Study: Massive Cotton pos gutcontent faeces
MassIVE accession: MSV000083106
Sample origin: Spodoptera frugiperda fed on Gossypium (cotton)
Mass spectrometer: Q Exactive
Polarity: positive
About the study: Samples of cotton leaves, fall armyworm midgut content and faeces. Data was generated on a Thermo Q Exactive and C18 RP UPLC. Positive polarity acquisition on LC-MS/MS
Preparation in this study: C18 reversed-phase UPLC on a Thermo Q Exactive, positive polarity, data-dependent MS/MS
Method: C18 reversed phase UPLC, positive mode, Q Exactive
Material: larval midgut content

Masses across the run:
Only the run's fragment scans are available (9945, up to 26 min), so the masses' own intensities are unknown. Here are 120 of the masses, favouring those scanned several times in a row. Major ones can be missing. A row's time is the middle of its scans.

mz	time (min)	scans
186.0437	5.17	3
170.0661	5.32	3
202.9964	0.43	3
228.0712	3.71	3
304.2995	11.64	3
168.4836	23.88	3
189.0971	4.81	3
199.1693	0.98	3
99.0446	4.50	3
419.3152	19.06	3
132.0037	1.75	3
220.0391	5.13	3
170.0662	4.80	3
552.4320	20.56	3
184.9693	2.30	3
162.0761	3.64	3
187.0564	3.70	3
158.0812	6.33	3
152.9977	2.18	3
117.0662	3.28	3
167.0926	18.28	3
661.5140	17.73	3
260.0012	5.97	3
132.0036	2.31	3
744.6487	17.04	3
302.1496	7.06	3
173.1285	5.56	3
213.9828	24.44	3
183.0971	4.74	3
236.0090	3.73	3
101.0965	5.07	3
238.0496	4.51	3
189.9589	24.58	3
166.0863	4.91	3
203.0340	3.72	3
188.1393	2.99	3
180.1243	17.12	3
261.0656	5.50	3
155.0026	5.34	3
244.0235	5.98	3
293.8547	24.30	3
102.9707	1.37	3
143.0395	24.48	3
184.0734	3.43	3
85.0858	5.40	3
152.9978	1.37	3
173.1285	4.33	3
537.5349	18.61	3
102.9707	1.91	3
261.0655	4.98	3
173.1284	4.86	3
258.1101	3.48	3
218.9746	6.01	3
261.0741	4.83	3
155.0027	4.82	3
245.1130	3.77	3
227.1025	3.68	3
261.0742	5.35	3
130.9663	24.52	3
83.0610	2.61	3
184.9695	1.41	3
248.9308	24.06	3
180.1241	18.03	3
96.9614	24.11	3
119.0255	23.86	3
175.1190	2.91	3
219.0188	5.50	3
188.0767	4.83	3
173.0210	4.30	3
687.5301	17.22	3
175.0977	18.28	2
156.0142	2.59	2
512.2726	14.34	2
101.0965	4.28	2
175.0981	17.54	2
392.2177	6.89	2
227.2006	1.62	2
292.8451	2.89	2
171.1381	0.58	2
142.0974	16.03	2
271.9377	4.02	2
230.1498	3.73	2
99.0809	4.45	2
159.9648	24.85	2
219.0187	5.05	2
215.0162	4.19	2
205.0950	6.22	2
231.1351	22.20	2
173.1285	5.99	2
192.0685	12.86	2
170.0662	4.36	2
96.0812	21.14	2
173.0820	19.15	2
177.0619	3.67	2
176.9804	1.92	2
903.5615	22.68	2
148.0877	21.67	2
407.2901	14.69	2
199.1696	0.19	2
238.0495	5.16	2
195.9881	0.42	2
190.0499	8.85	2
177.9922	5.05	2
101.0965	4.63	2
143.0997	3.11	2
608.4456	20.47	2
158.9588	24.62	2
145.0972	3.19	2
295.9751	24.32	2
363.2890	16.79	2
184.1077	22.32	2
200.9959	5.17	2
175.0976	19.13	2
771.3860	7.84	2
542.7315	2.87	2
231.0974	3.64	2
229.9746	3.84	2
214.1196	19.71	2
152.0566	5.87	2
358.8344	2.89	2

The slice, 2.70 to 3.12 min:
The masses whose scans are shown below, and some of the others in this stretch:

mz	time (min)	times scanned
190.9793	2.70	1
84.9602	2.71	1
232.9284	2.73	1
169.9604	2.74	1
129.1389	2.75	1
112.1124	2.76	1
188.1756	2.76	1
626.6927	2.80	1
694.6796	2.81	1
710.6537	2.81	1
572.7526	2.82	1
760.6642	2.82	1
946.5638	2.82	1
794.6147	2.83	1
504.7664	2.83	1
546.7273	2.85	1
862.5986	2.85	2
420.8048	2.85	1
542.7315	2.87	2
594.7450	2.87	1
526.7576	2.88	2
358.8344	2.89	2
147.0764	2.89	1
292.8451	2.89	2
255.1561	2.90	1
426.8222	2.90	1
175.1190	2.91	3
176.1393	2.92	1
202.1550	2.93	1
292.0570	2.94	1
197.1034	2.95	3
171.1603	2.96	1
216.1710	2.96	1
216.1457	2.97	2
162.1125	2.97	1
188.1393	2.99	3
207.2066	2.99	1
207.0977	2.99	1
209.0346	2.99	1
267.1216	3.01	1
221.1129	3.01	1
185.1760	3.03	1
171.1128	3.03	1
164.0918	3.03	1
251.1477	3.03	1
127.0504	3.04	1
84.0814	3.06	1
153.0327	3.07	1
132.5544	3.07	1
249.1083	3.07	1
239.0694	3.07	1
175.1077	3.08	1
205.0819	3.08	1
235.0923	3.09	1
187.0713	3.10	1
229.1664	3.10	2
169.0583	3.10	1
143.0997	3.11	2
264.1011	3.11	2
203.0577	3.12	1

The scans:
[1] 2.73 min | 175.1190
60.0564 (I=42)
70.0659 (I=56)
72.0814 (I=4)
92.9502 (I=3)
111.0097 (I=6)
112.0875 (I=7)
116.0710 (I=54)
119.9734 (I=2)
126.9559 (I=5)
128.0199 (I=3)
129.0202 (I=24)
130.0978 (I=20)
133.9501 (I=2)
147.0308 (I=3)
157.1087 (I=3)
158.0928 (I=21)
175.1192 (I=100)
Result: [M+H]+ of Arginine (C6H14N4O2); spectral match. NC(N)=NCCCC(N)C(=O)O Regioisomers cannot be ruled out by MS2. Compound class: Organic acids and derivatives / Carboxylic acids and derivatives.
Peak assignments:
  70.0659 C4H8N+
  72.0814 C4H10N+
  112.0875 C5H10N3+
  116.0710 C5H10NO2+
  130.0978 C5H12N3O+
  157.1087 C6H13N4O+
  158.0928 C6H12N3O2+
  175.1192 C6H15N4O2+ (precursor)

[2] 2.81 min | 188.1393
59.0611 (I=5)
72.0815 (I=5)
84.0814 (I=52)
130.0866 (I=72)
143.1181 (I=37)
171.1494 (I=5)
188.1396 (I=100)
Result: NIL, C8H17N3O2, [M+H]+, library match (level 2). SMILES CC(N)=NCCCCC(N)C(=O)O. (Organic acids and derivatives > Carboxylic acids and derivatives).
Peak assignments:
  59.0611 C2H7N2+
  84.0814 C5H10N+
  130.0866 C6H12NO2+
  143.1181 C7H15N2O+
  188.1396 C8H18N3O2+ (precursor)

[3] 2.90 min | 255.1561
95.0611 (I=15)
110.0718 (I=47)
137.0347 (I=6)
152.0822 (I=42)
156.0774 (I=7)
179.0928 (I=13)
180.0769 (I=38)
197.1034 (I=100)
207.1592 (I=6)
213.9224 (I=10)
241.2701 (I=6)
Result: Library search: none. Ranked ion formulas (unconfirmed): C10H19N6O2+, score 0.37. Fragments with one fitting formula: 156.0774 C6H10N3O2+, 152.0822 C7H10N3O+, 110.0718 C5H8N3+. Often a marker: 110.0718 (histidine immonium); isomers are possible.

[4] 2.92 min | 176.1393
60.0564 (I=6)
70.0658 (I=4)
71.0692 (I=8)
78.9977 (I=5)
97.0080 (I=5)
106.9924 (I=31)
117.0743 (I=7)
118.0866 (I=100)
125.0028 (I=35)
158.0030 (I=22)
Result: Composition C7H18N3O2+; not identified further. This ion alone may not settle the call.
Peak assignments:
  70.0658 C4H8N+
  118.0866 C5H12NO2+

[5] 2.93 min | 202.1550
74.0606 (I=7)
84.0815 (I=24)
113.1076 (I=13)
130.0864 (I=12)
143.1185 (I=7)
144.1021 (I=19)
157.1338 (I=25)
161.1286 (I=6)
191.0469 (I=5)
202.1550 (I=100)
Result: Composition C9H20N3O2+; not identified further. Likely class: Carboxylic acids and derivatives.
Chance of each structure for C9H19N3O2 [M+H]+:
  2-amino-6-[ethanimidoyl(methyl)amino]hexanoic acid, CC(=N)N(C)CCCCC(N)C(=O)O (in silico): 0.16
  something else: 0.84
Peak assignments:
  74.0606 C3H8NO+
  84.0815 C5H10N+
  113.1076 C6H13N2+
  130.0864 C6H12NO2+
  143.1185 C7H15N2O+
  144.1021 C7H14NO2+
  157.1338 C8H17N2O+
  161.1286 C7H17N2O2+
  202.1550 C9H20N3O2+ (precursor)

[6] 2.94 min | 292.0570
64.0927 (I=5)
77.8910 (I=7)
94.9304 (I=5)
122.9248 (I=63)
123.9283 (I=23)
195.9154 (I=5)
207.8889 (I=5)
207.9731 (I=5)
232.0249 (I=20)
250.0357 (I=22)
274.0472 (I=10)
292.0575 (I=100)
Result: Likely inorganic or metal-containing ion.

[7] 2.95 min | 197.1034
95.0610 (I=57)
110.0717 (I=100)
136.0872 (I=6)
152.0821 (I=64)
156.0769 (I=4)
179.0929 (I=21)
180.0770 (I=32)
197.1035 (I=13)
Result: Composition C8H13N4O2+; not identified further. Likely class: Carboxylic acids and derivatives.
Peak assignments:
  95.0610 C5H7N2+
  110.0717 C5H8N3+
  136.0872 C7H10N3+
  152.0821 C7H10N3O+
  156.0769 C6H10N3O2+
  179.0929 C8H11N4O+
  180.0770 C8H10N3O2+
  197.1035 C8H13N4O2+ (precursor)

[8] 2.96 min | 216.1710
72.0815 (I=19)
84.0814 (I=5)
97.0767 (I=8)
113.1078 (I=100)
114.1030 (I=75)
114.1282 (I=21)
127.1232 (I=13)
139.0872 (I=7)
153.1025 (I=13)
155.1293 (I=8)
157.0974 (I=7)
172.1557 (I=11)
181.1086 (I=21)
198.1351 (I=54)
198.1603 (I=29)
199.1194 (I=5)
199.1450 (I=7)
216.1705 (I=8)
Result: Ion formula probably C10H22N3O2+.
Peak assignments:
  72.0815 C4H10N+
  84.0814 C5H10N+
  97.0767 C5H9N2+
  113.1078 C6H13N2+
  114.1030 C5H12N3+
  114.1282 C7H16N+
  127.1232 C7H15N2+
  139.0872 C7H11N2O+
  153.1025 C8H13N2O+
  157.0974 C7H13N2O2+
  198.1603 C10H20N3O+
  199.1450 C10H19N2O2+
  216.1705 C10H22N3O2+ (precursor)

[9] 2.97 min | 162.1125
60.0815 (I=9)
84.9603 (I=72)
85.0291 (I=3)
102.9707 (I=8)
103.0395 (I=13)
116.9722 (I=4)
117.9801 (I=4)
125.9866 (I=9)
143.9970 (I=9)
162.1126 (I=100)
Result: Composition C7H16NO3+; not identified further.

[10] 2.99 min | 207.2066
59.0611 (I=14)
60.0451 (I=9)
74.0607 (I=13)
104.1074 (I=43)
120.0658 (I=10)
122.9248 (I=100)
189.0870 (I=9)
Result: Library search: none. Formula: undetermined. Fragments with one fitting formula: 104.1074 C5H14NO+. Often a marker: 104.1074 (choline); isomers are possible.

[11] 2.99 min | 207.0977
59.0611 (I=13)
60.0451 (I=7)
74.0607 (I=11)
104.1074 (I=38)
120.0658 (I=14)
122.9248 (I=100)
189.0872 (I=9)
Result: C7H15N2O5+; most likely C7H14N2O5 as [M+H]+. No structure assigned. Much of the strong signal is not assigned to this ion.

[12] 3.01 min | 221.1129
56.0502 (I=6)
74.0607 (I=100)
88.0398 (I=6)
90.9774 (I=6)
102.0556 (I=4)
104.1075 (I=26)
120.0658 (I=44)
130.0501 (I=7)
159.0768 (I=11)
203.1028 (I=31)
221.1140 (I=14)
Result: C8H17N2O5+; most likely C8H16N2O5 as [M+H]+. No structure assigned. Likely class: Carboxylic acids and derivatives.
Chance of each structure for C8H16N2O5 [M+H]+:
  threonyl-threonine, CC(O)C(N)C(=O)NC(C(=O)O)C(C)O: 0.59
  CC(O)C(N)C(=O)OC(C)C(N)C(=O)O: 0.03
  something else: 0.38
Peak assignments:
  56.0502 C3H6N+
  74.0607 C3H8NO+
  88.0398 C3H6NO2+
  102.0556 C4H8NO2+
  104.1075 C5H14NO+
  120.0658 C4H10NO3+
  130.0501 C5H8NO3+
  159.0768 C6H11N2O3+
  203.1028 C8H15N2O4+
  221.1140 C8H17N2O5+ (precursor)

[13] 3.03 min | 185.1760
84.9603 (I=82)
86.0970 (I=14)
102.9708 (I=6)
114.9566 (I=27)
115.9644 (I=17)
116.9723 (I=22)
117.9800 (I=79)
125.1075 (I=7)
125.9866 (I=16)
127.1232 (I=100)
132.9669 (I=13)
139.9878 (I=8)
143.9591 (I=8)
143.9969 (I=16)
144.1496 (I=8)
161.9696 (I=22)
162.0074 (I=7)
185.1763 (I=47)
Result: Ion formula probably C9H21N4+. May be an in-source fragment. Much of the strong signal is not assigned to this ion.

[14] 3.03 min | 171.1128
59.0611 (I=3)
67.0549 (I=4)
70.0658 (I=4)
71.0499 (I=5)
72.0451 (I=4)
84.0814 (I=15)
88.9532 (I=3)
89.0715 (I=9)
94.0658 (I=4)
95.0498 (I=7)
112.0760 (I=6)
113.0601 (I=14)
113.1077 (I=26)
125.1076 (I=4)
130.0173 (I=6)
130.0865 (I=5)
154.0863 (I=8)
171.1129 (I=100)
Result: Composition C8H15N2O2+; not identified further.
Peak assignments:
  59.0611 C2H7N2+
  67.0549 C5H7+
  70.0658 C4H8N+
  71.0499 C4H7O+
  72.0451 C3H6NO+
  84.0814 C5H10N+
  89.0715 C3H9N2O+
  94.0658 C6H8N+
  95.0498 C6H7O+
  112.0760 C6H10NO+
  113.0601 C6H9O2+
  113.1077 C6H13N2+
  125.1076 C7H13N2+
  130.0865 C6H12NO2+
  154.0863 C8H12NO2+
  171.1129 C8H15N2O2+ (precursor)

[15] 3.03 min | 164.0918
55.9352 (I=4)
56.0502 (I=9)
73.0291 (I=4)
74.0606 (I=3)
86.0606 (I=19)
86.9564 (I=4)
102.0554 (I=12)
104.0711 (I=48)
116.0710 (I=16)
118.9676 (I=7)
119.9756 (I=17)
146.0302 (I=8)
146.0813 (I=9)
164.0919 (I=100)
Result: C6H14NO4+; most likely C6H13NO4 as [M+H]+. No structure assigned. Likely class: Carboxylic acids and derivatives.
Chance of each structure for C6H13NO4 [M+H]+:
  3-(2,3-dihydroxypropylamino)propanoic acid, O=C(O)CCNCC(O)CO: 0.10
  something else: 0.90
Peak assignments:
  56.0502 C3H6N+
  73.0291 C3H5O2+
  74.0606 C3H8NO+
  86.0606 C4H8NO+
  102.0554 C4H8NO2+
  104.0711 C4H10NO2+
  116.0710 C5H10NO2+
  146.0813 C6H12NO3+
  164.0919 C6H14NO4+ (precursor)

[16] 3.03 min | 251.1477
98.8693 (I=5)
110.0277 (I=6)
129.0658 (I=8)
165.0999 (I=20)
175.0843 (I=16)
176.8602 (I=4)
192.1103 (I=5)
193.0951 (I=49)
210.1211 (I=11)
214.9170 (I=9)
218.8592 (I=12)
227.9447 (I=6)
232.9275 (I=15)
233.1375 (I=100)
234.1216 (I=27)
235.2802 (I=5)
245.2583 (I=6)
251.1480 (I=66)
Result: C10H20N4NaO2+; most likely C10H20N4O2 as [M+Na]+. No structure assigned. Likely class: Carboxylic acids and derivatives.
Peak assignments:
  129.0658 C5H9N2O2+
  165.0999 C7H14N2NaO+
  175.0843 C8H12N2NaO+
  192.1103 C8H15N3NaO+
  193.0951 C8H14N2NaO2+
  210.1211 C8H17N3NaO2+
  233.1375 C10H18N4NaO+
  234.1216 C10H17N3NaO2+
  251.1480 C10H20N4NaO2+ (precursor)

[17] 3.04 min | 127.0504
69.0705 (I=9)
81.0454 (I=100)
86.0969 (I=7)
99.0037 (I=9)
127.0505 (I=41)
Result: C5H7N2O2+; most likely C5H6N2O2 as [M+H]+. No structure assigned. A better scan would help confirm this.
Chance of each structure for C5H6N2O2 [M+H]+:
  4-imidazoleacetic acid, O=C(O)Cc1cnc[nH]1: 0.37
  1-Imidazoleacetic acid, O=C(O)Cn1ccnc1: 0.19
  something else: 0.44
Peak assignments:
  81.0454 C4H5N2+
  127.0505 C5H7N2O2+ (precursor)

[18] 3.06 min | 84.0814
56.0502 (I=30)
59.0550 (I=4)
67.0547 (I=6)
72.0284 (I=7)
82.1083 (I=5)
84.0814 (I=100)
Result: Ion formula probably C5H10N+.
Chance of each structure for C5H9N [M+H]+:
  1,2,3,6-Tetrahydropyridine, C1=CCNCC1: 0.05
  2-methyl-3-methylideneazetidine, C=C1CNC1C: 0.05
  2-Methylbutyronitrile, CCC(C)C#N: 0.04
  something else: 0.86
Peak assignments:
  56.0502 C3H6N+
  67.0547 C5H7+
  84.0814 C5H10N+ (precursor)

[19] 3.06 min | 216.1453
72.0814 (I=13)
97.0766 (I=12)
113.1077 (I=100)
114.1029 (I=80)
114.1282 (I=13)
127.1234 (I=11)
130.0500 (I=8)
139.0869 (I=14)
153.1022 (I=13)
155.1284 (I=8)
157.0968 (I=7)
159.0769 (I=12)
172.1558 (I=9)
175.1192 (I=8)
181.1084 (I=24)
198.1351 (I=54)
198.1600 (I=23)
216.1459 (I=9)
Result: C8H18N5O2+; most likely C8H17N5O2 as [M+H]+. No structure assigned.
Peak assignments:
  72.0814 C4H10N+
  97.0766 C5H9N2+
  113.1077 C6H13N2+
  114.1029 C5H12N3+
  127.1234 C7H15N2+
  139.0869 C7H11N2O+
  157.0968 C7H13N2O2+
  172.1558 C7H18N5+
  175.1192 C6H15N4O2+
  181.1084 C8H13N4O+
  198.1351 C8H16N5O+
  216.1459 C8H18N5O2+ (precursor)

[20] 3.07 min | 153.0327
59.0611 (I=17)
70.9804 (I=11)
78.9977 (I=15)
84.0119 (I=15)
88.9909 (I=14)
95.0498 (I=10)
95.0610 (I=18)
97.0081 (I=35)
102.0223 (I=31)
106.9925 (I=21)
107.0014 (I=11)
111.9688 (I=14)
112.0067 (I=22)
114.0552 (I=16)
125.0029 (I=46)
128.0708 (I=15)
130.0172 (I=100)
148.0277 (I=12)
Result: Likely metal adduct ion.

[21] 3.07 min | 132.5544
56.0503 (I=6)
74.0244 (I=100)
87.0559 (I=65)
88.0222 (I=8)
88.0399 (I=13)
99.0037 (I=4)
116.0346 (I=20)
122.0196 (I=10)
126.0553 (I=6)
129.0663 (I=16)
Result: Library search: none. Formula: undetermined.

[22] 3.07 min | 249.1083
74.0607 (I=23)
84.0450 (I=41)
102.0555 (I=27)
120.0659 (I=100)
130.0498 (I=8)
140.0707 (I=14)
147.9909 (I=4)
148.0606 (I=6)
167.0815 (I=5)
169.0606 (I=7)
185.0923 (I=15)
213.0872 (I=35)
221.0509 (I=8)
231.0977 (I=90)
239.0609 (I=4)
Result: Neutral formula C9H16N2O6 ([M+H]+); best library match Glu-Thr, SMILES C(CC(N)C(=O)NC(C(=O)O)C(C)O)C(=O)O. Stereochemistry is not determined. (Organic acids and derivatives / Carboxylic acids and derivatives).
Peak assignments:
  74.0607 C3H8NO+
  84.0450 C4H6NO+
  102.0555 C4H8NO2+
  120.0659 C4H10NO3+
  130.0498 C5H8NO3+
  140.0707 C7H10NO2+
  167.0815 C8H11N2O2+
  169.0606 C7H9N2O3+
  185.0923 C8H13N2O3+
  213.0872 C9H13N2O4+
  231.0977 C9H15N2O5+

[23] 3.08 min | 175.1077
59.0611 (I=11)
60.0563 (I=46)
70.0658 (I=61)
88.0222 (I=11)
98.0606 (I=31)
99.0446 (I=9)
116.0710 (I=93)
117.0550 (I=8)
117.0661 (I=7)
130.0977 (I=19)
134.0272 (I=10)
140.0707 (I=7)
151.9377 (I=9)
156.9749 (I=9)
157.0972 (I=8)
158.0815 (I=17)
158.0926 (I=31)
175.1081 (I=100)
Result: C7H15N2O3+; most likely C7H14N2O3 as [M+H]+. No structure assigned.
Peak assignments:
  59.0611 C2H7N2+
  70.0658 C4H8N+
  98.0606 C5H8NO+
  99.0446 C5H7O2+
  116.0710 C5H10NO2+
  117.0550 C5H9O3+
  117.0661 C4H9N2O2+
  140.0707 C7H10NO2+
  157.0972 C7H13N2O2+
  158.0815 C7H12NO3+
  175.1081 C7H15N2O3+ (precursor)

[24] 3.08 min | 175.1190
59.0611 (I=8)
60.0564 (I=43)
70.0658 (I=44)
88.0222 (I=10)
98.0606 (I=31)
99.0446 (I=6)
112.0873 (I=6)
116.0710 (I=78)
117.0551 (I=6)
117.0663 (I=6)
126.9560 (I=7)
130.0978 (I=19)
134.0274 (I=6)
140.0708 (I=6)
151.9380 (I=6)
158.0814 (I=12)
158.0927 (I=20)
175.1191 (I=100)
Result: Composition C6H15N4O2+; not identified further. May be an in-source fragment.
Peak assignments:
  59.0611 C2H7N2+
  70.0658 C4H8N+
  98.0606 C5H8NO+
  112.0873 C5H10N3+
  116.0710 C5H10NO2+
  117.0663 C4H9N2O2+
  130.0978 C5H12N3O+
  158.0927 C6H12N3O2+
  175.1191 C6H15N4O2+ (precursor)

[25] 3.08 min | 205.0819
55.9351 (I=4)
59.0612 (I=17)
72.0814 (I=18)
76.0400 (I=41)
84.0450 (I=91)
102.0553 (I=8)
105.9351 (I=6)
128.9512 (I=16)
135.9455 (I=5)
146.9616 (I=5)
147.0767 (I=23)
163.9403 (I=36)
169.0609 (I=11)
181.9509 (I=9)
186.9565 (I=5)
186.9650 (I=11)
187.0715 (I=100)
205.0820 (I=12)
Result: C7H13N2O5+; most likely C7H12N2O5 as [M+H]+. No structure assigned. Likely class: Carboxylic acids and derivatives.
Chance of each structure for C7H12N2O5 [M+H]+:
  NC(CCC(=O)O)C(=O)NCC(=O)O: 0.15
  glycyl-glutamate, NCC(=O)NC(CCC(=O)O)C(=O)O: 0.07
  Glutamylglycine, NC(CCC(=O)NCC(=O)O)C(=O)O: 0.06
  CC(O)C(NC(=O)C(N)C=O)C(=O)O (in silico): 0.03
  something else: 0.69
Peak assignments:
  59.0612 C2H7N2+
  72.0814 C4H10N+
  76.0400 C2H6NO2+
  84.0450 C4H6NO+
  102.0553 C4H8NO2+
  147.0767 C5H11N2O3+
  169.0609 C7H9N2O3+
  187.0715 C7H11N2O4+
  205.0820 C7H13N2O5+ (precursor)

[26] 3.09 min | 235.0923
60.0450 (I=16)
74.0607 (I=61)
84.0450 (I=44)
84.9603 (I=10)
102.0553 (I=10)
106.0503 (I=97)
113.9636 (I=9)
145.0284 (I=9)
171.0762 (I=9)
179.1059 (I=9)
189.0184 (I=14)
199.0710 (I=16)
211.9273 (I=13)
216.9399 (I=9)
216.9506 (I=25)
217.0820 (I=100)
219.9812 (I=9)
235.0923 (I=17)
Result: C8H15N2O6+; most likely C8H14N2O6 as [M+H]+. No structure assigned. Likely class: Carboxylic acids and derivatives.
Chance of each structure for C8H14N2O6 [M+H]+:
  H-glu-ser-oh, NC(CCC(=O)O)C(=O)NC(CO)C(=O)O: 0.28
  NC(CCC(=O)NC(CO)C(=O)O)C(=O)O: 0.06
  something else: 0.66
Peak assignments:
  60.0450 C2H6NO+
  74.0607 C3H8NO+
  84.0450 C4H6NO+
  102.0553 C4H8NO2+
  106.0503 C3H8NO3+
  171.0762 C7H11N2O3+
  199.0710 C8H11N2O4+
  217.0820 C8H13N2O5+
  235.0923 C8H15N2O6+ (precursor)

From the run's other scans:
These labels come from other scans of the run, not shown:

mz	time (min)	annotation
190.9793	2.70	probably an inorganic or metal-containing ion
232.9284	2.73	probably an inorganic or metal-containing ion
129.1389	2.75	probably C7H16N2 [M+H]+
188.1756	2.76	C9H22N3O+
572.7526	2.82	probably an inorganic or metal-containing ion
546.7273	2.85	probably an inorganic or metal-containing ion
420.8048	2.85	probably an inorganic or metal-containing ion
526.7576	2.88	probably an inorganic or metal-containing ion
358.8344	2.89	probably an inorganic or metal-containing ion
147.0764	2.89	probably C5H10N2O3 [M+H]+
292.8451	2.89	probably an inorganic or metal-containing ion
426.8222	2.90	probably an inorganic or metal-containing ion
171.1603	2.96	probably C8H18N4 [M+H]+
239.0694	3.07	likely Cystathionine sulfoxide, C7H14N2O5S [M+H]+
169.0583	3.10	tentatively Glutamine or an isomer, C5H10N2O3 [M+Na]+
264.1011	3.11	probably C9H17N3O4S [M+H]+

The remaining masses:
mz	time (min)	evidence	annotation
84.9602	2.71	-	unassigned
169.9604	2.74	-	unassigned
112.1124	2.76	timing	probably [M+H-NH3]+ of the molecule that gives 129.1389 (C7H16N2)
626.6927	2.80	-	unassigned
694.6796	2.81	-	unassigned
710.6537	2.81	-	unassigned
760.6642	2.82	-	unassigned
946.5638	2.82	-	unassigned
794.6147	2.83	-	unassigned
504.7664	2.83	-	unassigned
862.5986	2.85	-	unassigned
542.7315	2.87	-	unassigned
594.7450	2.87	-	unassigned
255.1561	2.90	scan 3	unassigned
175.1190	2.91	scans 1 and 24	putatively Arginine, C6H14N4O2 [M+H]+
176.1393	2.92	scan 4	probably C7H18N3O2+
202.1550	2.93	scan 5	C9H20N3O2+
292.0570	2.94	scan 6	probably an inorganic or metal-containing ion
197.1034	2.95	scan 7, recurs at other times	C8H13N4O2+ (perhaps background, or a peak's tail)
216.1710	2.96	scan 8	tentatively C10H22N3O2+
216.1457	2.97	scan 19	probably C8H17N5O2 [M+H]+
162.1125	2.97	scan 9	probably C7H16NO3+
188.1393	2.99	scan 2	putatively NIL, C8H17N3O2 [M+H]+
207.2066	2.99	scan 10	unassigned
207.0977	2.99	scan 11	probably C7H14N2O5 [M+H]+ (the spectrum may be mixed)
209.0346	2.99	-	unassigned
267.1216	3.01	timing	probably [M+K]+ of the molecule that gives 251.1477 (C10H20N4O2)
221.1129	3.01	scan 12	probably C8H16N2O5 [M+H]+
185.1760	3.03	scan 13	tentatively C9H21N4+ (the spectrum may be mixed)
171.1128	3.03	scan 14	C8H15N2O2+
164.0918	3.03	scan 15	probably C6H13NO4 [M+H]+
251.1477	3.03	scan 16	probably C10H20N4O2 [M+Na]+
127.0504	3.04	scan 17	probably C5H6N2O2 [M+H]+
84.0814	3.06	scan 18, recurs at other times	tentatively C5H10N+ (perhaps background, or a peak's tail)
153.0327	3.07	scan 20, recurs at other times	probably a metal adduct ion (perhaps background, or a peak's tail)
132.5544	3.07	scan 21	unassigned
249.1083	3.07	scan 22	putatively Glu-Thr, C9H16N2O6 [M+H]+
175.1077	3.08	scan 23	probably C7H14N2O3 [M+H]+
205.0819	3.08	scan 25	probably C7H12N2O5 [M+H]+
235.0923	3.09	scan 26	probably C8H14N2O6 [M+H]+
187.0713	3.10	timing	probably [M+H-H2O]+ of the molecule that gives 205.0819 (C7H12N2O5)
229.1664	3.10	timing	probably [M+H]+ of the molecule that gives 251.1477 (C10H20N4O2)
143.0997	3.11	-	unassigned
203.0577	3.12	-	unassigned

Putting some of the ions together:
- At 2.75 min, 2 masses probably come from one molecule, C7H16N2: 129.1389 [M+H]+ and 112.1124 [M+H-NH3]+.
- At 3.03 min, 3 masses probably come from one molecule, C10H20N4O2: 251.1477 [M+Na]+, 229.1664 [M+H]+ and 267.1216 [M+K]+.
- At 3.08 min, 2 masses probably come from one molecule, C7H12N2O5: 205.0819 [M+H]+ and 187.0713 [M+H-H2O]+.